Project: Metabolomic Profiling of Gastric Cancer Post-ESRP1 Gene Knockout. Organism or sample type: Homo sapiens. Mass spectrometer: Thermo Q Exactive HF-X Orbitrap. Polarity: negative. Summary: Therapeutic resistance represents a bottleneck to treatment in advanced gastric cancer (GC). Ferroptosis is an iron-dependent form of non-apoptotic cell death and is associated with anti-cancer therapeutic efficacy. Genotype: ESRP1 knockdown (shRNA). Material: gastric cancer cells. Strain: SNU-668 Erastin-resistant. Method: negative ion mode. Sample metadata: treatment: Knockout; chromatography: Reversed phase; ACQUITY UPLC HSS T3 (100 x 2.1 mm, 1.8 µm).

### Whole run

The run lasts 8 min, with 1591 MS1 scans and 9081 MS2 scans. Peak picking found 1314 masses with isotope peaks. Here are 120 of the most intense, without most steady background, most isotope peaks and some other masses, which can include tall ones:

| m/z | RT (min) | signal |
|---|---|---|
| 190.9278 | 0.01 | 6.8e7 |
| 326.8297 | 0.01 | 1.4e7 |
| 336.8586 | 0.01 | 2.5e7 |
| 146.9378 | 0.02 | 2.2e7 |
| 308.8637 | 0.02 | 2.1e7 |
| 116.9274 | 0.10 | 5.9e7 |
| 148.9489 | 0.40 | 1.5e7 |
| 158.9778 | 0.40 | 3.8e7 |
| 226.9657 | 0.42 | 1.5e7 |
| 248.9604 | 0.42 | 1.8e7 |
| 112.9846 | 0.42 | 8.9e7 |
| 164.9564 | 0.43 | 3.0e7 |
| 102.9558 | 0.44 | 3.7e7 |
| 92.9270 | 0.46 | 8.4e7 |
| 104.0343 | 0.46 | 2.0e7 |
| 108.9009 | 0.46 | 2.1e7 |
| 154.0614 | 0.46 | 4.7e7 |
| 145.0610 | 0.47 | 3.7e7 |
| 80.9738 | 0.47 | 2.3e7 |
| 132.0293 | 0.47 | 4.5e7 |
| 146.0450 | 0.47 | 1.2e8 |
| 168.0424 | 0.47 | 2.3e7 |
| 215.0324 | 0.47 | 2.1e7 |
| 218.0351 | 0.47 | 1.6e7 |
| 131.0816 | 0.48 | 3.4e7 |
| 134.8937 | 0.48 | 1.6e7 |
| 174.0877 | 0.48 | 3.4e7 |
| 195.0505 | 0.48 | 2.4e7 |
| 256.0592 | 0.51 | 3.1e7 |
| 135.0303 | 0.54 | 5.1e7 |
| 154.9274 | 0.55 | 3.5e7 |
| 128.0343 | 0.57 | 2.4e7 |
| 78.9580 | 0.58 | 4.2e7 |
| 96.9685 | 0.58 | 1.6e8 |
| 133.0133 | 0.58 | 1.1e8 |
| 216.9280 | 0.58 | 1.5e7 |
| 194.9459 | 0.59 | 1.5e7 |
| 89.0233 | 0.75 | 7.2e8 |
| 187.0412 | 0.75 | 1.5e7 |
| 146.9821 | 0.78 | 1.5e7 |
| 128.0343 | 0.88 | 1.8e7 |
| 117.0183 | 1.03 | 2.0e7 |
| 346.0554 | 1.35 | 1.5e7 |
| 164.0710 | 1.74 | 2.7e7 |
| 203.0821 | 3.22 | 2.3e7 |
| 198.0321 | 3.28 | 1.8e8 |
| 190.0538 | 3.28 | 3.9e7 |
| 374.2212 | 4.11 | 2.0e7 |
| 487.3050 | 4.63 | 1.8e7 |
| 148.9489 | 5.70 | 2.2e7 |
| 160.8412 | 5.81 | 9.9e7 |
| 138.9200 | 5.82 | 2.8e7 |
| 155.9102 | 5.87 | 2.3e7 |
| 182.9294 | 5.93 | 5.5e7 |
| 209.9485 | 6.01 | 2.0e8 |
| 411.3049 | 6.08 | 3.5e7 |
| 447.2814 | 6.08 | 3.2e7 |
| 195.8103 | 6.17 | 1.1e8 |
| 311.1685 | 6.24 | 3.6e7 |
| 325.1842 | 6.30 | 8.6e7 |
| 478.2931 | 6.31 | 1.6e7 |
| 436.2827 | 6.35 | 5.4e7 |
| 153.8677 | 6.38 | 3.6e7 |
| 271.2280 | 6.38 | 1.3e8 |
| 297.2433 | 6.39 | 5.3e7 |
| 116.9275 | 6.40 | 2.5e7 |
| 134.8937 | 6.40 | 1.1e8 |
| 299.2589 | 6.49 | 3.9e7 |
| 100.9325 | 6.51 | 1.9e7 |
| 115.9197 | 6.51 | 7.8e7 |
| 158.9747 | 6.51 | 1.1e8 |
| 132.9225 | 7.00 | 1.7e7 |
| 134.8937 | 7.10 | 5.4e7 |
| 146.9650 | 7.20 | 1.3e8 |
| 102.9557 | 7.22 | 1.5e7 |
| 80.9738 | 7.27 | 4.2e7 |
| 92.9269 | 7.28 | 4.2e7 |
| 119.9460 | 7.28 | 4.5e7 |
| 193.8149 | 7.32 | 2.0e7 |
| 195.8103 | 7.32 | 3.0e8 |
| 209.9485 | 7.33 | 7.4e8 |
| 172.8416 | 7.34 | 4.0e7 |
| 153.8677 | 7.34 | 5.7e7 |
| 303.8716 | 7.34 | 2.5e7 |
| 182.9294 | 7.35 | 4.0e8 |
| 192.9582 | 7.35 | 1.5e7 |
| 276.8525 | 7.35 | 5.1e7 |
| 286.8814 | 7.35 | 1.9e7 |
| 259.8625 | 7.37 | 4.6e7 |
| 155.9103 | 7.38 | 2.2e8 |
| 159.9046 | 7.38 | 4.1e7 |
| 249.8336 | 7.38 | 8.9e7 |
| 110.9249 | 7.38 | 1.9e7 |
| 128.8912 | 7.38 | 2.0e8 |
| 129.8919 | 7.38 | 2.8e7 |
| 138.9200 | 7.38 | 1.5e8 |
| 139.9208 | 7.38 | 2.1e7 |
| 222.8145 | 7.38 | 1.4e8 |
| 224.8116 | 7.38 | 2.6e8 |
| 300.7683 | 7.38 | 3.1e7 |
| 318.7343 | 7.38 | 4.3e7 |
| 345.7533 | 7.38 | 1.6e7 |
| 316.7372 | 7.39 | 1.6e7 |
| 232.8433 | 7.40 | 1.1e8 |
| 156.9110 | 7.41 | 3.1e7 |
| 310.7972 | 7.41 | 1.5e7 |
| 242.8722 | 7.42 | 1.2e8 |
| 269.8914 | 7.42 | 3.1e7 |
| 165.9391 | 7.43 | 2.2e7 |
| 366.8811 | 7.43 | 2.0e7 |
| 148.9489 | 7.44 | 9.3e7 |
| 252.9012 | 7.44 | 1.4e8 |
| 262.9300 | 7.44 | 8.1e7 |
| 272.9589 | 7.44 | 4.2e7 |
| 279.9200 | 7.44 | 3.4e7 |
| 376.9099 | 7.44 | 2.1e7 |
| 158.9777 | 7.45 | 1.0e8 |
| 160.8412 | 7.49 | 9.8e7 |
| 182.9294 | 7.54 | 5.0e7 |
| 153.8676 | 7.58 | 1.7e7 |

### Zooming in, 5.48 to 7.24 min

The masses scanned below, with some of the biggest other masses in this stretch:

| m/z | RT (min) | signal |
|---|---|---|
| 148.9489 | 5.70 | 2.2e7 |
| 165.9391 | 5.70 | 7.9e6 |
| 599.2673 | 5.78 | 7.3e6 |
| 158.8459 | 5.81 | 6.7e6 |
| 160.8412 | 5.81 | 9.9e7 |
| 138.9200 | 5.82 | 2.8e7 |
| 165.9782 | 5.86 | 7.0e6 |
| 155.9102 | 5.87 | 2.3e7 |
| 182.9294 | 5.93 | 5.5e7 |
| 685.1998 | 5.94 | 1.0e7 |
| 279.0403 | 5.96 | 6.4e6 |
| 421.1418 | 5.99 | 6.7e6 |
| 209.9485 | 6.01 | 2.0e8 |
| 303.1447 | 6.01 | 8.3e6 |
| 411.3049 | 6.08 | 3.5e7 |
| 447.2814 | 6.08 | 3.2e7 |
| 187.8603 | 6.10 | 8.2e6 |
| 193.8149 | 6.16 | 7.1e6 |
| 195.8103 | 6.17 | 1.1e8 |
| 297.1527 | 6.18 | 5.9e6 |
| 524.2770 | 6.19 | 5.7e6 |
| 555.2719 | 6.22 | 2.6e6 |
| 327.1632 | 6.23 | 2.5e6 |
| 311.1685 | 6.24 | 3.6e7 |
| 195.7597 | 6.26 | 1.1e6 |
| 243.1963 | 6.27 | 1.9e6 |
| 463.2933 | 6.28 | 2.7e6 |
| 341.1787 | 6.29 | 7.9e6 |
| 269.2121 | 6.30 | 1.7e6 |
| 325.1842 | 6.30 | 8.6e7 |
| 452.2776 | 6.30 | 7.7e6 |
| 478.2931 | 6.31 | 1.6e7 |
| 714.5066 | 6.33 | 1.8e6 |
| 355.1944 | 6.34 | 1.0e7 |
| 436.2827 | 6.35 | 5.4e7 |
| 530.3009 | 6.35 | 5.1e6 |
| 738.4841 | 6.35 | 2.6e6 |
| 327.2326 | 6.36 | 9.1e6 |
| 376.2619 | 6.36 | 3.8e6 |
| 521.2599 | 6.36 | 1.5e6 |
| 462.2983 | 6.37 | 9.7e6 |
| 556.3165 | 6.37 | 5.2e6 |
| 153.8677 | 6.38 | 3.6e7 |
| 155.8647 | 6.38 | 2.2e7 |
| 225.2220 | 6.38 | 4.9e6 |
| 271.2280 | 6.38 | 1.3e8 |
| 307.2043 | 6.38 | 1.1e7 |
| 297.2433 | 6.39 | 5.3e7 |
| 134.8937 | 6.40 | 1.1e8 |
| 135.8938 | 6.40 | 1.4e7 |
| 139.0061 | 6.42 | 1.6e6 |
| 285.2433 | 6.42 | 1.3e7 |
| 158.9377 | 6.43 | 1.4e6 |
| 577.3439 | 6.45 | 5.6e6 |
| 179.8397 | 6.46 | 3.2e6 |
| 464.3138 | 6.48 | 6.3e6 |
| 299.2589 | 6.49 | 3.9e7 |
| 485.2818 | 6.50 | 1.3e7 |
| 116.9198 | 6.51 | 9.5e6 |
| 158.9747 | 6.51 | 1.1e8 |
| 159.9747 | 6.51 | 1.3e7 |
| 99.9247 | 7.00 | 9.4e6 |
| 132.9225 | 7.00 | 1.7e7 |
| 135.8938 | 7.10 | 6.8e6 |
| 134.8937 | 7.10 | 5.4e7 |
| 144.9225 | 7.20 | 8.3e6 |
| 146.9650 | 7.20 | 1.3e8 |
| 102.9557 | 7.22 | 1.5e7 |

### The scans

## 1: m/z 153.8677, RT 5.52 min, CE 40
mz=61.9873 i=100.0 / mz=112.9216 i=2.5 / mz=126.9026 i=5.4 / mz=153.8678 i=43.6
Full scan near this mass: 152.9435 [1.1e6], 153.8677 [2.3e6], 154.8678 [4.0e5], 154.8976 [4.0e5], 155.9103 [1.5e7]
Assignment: Reads as inorganic or metal-containing ion. (p = 0.80)

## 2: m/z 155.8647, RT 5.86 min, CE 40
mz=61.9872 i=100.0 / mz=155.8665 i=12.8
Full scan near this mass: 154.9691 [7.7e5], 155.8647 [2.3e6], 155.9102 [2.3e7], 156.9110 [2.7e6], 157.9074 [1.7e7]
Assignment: Reads as inorganic or metal-containing ion. This scan alone may not settle the call. (p = 0.78) The spectrum may be mixed.

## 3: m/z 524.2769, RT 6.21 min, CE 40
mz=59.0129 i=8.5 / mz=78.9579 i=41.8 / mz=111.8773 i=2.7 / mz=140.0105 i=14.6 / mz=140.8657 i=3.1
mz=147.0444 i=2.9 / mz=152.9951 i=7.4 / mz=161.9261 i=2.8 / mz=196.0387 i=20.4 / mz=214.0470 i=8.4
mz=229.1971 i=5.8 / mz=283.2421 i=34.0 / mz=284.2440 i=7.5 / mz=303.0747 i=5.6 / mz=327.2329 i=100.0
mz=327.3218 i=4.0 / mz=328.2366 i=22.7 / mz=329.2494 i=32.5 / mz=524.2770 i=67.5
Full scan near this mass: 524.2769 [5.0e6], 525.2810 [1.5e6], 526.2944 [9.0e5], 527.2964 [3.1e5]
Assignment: lysophosphatidylethanolamine; LPE 22:6; C27H44NO7P; [M-H]-.
Peak assignments: 59.0129: C2H3O2-; 78.9579: O3P-; 140.0105: C2H7NO4P-; 152.9951: C3H6O5P-; 214.0470: C5H13NO6P-; 283.2421: C21H31-; 524.2770: precursor

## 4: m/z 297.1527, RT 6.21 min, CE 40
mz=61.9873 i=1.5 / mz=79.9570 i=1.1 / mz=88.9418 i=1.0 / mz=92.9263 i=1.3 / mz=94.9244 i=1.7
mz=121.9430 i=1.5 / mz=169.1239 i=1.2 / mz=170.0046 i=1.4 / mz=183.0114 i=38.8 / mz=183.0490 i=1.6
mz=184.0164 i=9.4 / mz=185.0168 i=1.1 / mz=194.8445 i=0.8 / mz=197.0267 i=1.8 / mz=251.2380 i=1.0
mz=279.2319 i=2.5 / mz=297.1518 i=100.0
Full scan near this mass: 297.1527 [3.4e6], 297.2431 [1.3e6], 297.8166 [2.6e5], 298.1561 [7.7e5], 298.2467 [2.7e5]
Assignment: C16H25O3S-; most likely C16H26O3S as [M-H]-. No structure assigned. This scan alone may not settle the call. (p = 0.92).
Possible structures for C16H26O3S [M-H]- (probability): 4-decan-2-ylbenzenesulfonic acid, CCCCCCCCC(C)c1ccc(S(=O)(=O)O)cc1, p=21%; 4-decan-3-ylbenzenesulfonic acid, CCCCCCCC(CC)c1ccc(S(=O)(=O)O)cc1, p=5%; C10-LAS, CCCCCCC(CCC)c1ccc(S(=O)(=O)O)cc1, p=4%; 4-decan-5-ylbenzenesulfonic acid, CCCCCC(CCCC)c1ccc(S(=O)(=O)O)cc1, p=4%; not listed, p=66%
Peak assignments: 183.0114: C8H7O3S- loss of C8H18; 197.0267: C9H9O3S- loss of C7H16; 297.1518: precursor

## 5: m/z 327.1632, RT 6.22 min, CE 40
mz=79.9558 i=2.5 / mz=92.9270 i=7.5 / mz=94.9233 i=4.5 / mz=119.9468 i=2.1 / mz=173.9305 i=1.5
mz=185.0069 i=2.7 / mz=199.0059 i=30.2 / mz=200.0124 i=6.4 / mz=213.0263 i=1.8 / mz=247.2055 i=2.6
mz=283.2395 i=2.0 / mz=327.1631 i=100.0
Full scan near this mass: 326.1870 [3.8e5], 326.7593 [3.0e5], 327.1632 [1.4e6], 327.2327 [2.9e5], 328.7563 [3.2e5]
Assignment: Tentative composition C17H27O4S-. (p = 0.90).
Peak assignments: 199.0059: C8H7O4S- loss of C9H20; 247.2055: C17H27O- loss of SO3; 327.1631: precursor

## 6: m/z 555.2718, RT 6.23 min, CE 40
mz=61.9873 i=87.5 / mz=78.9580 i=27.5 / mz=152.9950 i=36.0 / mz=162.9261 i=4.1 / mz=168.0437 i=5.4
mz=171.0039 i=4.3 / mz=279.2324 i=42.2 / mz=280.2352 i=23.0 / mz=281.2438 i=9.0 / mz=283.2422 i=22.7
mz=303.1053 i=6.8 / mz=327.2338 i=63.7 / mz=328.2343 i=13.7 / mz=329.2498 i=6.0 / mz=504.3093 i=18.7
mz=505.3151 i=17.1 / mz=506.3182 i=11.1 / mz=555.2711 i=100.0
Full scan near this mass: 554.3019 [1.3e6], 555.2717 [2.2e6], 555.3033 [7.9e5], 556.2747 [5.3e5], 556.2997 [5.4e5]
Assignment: The ion is C28H44O9P-.

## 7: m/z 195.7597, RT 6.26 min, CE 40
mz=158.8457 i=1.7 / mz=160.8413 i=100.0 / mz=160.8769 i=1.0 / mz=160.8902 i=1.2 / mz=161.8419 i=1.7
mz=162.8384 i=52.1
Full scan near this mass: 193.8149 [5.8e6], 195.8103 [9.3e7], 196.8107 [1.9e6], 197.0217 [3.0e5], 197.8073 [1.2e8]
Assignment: Reads as inorganic or metal-containing ion. (p = 0.80) The spectrum may be mixed.

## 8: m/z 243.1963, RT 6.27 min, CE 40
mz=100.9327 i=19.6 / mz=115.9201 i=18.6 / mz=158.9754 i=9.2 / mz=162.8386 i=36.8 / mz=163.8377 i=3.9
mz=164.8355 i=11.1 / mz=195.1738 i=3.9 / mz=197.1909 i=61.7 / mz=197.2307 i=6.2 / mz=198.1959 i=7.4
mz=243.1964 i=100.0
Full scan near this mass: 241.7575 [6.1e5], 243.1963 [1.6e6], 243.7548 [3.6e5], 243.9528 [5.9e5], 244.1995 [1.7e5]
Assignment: The ion is C14H27O3-.

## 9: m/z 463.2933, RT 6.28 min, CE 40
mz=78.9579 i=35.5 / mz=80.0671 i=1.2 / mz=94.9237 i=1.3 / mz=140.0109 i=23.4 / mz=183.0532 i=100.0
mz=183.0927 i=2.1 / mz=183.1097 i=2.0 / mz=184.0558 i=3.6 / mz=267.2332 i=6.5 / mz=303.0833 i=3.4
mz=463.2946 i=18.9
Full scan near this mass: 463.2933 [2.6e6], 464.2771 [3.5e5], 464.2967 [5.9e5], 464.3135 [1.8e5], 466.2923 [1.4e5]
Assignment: C22H44N2O6P-; most likely C22H45N2O6P as [M-H]-. No structure assigned. (p = 0.70).
Peak assignments: 78.9579: O3P-; 140.0109: C2H7NO4P-; 183.0532: C4H12N2O4P-; 463.2946: precursor

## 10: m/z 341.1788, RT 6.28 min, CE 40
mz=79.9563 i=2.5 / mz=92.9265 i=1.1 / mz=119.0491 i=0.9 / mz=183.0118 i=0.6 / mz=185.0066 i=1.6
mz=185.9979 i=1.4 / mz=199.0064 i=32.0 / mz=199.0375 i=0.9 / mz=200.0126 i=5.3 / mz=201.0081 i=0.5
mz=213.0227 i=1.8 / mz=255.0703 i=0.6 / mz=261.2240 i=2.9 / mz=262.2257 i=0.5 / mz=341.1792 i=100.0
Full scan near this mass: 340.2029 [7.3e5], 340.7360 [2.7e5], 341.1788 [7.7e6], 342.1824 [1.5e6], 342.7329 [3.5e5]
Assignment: Ranked ion formulas (unconfirmed): C18H29O4S- 0.45.

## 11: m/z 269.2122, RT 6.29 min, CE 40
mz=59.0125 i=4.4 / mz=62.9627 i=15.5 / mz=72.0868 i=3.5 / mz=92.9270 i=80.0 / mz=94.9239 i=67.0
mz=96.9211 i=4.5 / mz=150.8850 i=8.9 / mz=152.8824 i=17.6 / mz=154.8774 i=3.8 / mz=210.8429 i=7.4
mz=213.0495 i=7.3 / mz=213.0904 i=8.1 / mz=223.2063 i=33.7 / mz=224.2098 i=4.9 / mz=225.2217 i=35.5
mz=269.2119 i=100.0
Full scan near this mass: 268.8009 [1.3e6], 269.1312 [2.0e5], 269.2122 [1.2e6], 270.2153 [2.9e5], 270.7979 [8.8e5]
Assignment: The ion is C16H29O3-. This scan alone may not settle the call. Much of the strong signal is not assigned to this ion. The spectrum may be mixed.

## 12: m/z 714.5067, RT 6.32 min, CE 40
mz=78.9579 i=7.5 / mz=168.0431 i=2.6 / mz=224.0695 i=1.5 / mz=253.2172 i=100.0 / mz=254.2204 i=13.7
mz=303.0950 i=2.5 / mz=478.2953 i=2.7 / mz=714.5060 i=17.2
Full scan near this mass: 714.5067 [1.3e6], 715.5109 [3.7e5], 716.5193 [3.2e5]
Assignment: Tentative composition C39H73NO8P-. Another ion of the same compound would help confirm this.

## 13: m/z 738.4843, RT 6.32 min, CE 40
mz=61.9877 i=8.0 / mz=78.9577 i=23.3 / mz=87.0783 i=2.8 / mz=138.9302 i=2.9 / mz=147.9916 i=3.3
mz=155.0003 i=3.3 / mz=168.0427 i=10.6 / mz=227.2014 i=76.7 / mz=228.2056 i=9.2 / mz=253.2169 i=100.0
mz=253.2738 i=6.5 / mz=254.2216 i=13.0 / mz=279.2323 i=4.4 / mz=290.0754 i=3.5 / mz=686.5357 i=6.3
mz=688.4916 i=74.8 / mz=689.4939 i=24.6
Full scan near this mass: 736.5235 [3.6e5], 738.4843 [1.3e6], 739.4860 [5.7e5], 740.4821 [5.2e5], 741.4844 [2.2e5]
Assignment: Tentative composition C38H74ClNO8P-.

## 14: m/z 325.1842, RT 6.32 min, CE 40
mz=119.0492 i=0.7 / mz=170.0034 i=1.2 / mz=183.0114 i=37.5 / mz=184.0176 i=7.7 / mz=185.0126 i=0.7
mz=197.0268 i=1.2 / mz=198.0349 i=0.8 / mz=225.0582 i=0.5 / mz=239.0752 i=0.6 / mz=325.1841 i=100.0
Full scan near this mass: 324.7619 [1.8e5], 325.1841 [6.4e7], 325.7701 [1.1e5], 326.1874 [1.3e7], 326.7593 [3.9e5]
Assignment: Tentatively 4-dodecan-6-ylbenzenesulfonic acid, CCCCCCC(CCCCC)c1ccc(S(=O)(=O)O)cc1 or a related isomer (C18H30O3S, [M-H]-). (p = 0.52).
Peak assignments: 183.0114: C8H7O3S- loss of C10H22; 325.1841: precursor

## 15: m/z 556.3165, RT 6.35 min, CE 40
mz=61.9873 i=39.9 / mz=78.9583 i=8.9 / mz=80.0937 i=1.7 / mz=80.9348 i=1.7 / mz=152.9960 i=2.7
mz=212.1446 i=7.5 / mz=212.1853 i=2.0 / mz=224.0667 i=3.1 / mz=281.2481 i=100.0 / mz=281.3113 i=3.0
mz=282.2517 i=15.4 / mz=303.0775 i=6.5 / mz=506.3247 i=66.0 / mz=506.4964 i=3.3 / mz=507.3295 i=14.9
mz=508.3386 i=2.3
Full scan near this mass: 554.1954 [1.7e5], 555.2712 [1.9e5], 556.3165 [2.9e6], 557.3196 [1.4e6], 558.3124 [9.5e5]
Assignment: The ion is C26H52ClNO7P-.

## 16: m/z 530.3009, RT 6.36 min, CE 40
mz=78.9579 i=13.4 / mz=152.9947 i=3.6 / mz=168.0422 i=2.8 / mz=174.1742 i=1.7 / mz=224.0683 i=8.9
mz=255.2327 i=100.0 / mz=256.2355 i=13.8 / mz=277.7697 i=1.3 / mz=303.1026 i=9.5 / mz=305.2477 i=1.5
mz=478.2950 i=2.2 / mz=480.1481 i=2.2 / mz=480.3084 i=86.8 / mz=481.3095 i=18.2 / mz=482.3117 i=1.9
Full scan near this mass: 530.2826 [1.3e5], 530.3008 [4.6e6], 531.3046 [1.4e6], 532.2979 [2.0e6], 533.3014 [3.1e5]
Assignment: The ion is C24H50ClNO7P-.

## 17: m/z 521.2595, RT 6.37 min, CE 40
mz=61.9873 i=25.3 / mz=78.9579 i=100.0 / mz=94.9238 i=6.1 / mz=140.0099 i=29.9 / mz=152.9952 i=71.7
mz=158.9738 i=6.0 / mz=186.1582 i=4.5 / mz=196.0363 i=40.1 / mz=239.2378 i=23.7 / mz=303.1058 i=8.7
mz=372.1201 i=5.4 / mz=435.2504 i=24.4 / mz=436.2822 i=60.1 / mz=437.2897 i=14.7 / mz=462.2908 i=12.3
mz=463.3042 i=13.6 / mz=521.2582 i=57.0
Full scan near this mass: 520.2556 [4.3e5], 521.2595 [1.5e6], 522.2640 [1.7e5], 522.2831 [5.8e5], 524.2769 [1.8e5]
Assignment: Tentative composition C29H43ClO4P-. Another ion of the same compound would help confirm this.

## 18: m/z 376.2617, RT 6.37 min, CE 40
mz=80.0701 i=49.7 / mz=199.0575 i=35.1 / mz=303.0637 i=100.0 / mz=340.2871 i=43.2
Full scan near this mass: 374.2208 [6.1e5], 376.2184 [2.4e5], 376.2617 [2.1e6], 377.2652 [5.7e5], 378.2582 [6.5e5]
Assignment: Tentative composition C20H39ClNO3-. Much of the strong signal is not assigned to this ion.

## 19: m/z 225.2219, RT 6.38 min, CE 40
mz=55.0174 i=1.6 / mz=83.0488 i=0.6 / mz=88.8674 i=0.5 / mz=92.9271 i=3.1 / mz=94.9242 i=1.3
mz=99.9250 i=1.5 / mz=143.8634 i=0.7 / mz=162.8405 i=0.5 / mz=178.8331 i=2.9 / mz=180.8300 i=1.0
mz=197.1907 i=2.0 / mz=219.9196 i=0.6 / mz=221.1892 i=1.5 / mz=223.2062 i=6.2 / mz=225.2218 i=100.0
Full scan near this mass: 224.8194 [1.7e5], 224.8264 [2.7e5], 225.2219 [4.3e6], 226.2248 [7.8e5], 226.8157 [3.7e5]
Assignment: C15H29O-; most likely C15H30O as [M-H]-. No structure assigned.

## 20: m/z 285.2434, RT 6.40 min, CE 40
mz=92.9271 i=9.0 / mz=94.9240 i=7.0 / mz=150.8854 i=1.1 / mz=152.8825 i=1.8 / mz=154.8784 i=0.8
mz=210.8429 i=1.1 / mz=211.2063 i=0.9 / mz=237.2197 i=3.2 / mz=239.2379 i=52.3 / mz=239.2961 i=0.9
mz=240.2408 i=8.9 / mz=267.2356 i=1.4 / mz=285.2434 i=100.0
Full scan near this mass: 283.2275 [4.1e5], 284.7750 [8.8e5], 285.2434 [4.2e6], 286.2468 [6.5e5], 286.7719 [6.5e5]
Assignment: Tentative composition C17H33O3-. Another ion of the same compound would help confirm this.

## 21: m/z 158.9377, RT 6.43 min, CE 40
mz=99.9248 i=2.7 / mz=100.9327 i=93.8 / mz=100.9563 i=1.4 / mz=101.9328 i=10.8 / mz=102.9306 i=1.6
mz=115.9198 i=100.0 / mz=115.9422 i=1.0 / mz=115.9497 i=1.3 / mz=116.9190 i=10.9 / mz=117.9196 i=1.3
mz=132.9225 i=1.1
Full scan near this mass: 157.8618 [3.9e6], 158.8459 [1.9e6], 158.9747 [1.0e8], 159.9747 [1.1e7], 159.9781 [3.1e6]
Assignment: Reads as inorganic or metal-containing ion. (p = 0.80) The spectrum may be mixed.

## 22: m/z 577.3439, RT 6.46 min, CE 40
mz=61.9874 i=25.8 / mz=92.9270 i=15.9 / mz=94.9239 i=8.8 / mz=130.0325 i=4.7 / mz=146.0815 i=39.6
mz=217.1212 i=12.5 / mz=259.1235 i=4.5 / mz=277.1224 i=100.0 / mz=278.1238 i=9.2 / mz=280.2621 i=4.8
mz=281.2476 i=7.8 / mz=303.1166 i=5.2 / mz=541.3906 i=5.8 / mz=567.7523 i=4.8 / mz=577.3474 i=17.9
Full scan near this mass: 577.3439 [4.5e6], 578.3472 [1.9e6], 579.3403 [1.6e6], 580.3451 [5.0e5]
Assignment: Ranked ion formulas (unconfirmed): C26H49N4O10- 0.22.

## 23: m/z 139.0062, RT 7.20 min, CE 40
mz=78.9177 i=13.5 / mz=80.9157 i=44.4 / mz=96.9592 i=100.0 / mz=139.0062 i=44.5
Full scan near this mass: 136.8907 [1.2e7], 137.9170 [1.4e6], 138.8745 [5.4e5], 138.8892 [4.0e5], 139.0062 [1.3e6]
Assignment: C3H7O4S-; most likely C3H8O4S as [M-H]-. No structure assigned. (p = 0.74).
Possible structures for C3H8O4S [M-H]- (probability): propyl hydrogen sulfate, CCCOS(=O)(=O)O, p=10%; propan-2-yl hydrogen sulfate, CC(C)OS(=O)(=O)O, p=8%; not listed, p=82%
Peak assignments: 96.9592: HO4S- loss of C3H6; 139.0062: precursor

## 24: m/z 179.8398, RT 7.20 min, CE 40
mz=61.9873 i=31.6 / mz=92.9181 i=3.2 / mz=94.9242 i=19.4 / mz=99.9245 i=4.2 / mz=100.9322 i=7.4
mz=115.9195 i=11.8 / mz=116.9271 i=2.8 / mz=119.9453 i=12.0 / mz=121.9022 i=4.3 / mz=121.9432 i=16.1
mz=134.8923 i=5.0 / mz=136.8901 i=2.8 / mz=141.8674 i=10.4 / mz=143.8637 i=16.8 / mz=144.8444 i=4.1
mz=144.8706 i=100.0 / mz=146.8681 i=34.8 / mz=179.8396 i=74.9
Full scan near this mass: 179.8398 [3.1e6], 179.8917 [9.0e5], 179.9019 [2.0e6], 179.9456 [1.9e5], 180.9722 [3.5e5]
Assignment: Reads as inorganic or metal-containing ion. (p = 0.80) The spectrum may be mixed.

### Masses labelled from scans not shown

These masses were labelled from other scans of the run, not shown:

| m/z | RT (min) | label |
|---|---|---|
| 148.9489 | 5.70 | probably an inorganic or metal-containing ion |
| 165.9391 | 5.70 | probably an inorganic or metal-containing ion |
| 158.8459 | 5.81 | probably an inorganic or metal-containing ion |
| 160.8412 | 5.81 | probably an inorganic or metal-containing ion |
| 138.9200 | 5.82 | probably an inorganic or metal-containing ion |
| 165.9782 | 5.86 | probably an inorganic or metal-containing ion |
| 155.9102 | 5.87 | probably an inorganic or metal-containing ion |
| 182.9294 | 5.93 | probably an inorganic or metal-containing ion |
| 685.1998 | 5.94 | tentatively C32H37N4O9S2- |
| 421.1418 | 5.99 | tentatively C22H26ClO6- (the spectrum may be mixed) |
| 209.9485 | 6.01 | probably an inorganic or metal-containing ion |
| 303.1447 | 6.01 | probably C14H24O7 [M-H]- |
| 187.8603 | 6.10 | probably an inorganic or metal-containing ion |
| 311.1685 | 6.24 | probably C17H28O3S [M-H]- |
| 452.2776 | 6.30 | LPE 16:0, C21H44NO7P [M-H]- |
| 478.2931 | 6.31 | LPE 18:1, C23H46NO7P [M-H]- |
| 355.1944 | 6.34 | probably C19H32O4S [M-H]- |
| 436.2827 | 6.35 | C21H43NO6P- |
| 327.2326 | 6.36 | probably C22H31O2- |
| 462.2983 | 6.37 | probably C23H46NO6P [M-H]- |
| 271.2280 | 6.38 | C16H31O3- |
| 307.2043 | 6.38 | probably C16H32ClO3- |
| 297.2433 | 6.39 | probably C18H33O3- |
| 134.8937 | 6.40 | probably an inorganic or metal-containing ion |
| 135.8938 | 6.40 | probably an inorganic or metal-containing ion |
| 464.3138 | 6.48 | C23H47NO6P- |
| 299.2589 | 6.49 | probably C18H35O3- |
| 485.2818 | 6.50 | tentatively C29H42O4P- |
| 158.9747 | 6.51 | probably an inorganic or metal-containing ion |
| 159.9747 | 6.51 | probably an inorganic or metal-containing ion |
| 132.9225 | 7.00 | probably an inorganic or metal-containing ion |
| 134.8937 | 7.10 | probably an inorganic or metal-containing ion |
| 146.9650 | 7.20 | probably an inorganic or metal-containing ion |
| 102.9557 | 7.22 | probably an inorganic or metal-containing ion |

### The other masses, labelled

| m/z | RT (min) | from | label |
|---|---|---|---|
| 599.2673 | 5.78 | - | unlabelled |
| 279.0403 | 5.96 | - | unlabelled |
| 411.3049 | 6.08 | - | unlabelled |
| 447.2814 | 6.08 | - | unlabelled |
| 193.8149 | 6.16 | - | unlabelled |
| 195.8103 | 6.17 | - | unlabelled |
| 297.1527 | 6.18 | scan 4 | probably C16H26O3S [M-H]- |
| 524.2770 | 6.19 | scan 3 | LPE 22:6, C27H44NO7P [M-H]- |
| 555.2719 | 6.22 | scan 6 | probably C28H44O9P- |
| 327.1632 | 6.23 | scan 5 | tentatively C17H27O4S- |
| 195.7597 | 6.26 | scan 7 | probably an inorganic or metal-containing ion |
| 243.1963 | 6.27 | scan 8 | probably C14H27O3- |
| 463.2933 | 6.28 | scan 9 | probably C22H45N2O6P [M-H]- |
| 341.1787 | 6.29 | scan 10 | unlabelled |
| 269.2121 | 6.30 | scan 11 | probably C16H29O3- (the spectrum may be mixed) |
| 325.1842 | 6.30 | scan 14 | tentatively 4-dodecan-6-ylbenzenesulfonic acid or an isomer, C18H30O3S [M-H]-, usually a lab contaminant |
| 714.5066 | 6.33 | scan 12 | tentatively C39H73NO8P- |
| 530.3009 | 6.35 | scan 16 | probably C24H50ClNO7P- |
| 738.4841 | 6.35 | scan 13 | tentatively C38H74ClNO8P- |
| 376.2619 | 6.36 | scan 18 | tentatively C20H39ClNO3- (the spectrum may be mixed) |
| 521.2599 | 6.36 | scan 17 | tentatively C29H43ClO4P- |
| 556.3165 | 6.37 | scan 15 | probably C26H52ClNO7P- |
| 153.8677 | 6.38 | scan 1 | probably an inorganic or metal-containing ion |
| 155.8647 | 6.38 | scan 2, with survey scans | probably an isotope peak of 153.8677 |
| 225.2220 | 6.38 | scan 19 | probably C15H30O [M-H]- |
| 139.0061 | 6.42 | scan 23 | probably C3H8O4S [M-H]- |
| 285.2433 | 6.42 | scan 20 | tentatively C17H33O3- |
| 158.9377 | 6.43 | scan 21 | probably an inorganic or metal-containing ion |
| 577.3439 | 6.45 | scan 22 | unlabelled |
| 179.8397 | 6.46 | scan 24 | probably an inorganic or metal-containing ion |
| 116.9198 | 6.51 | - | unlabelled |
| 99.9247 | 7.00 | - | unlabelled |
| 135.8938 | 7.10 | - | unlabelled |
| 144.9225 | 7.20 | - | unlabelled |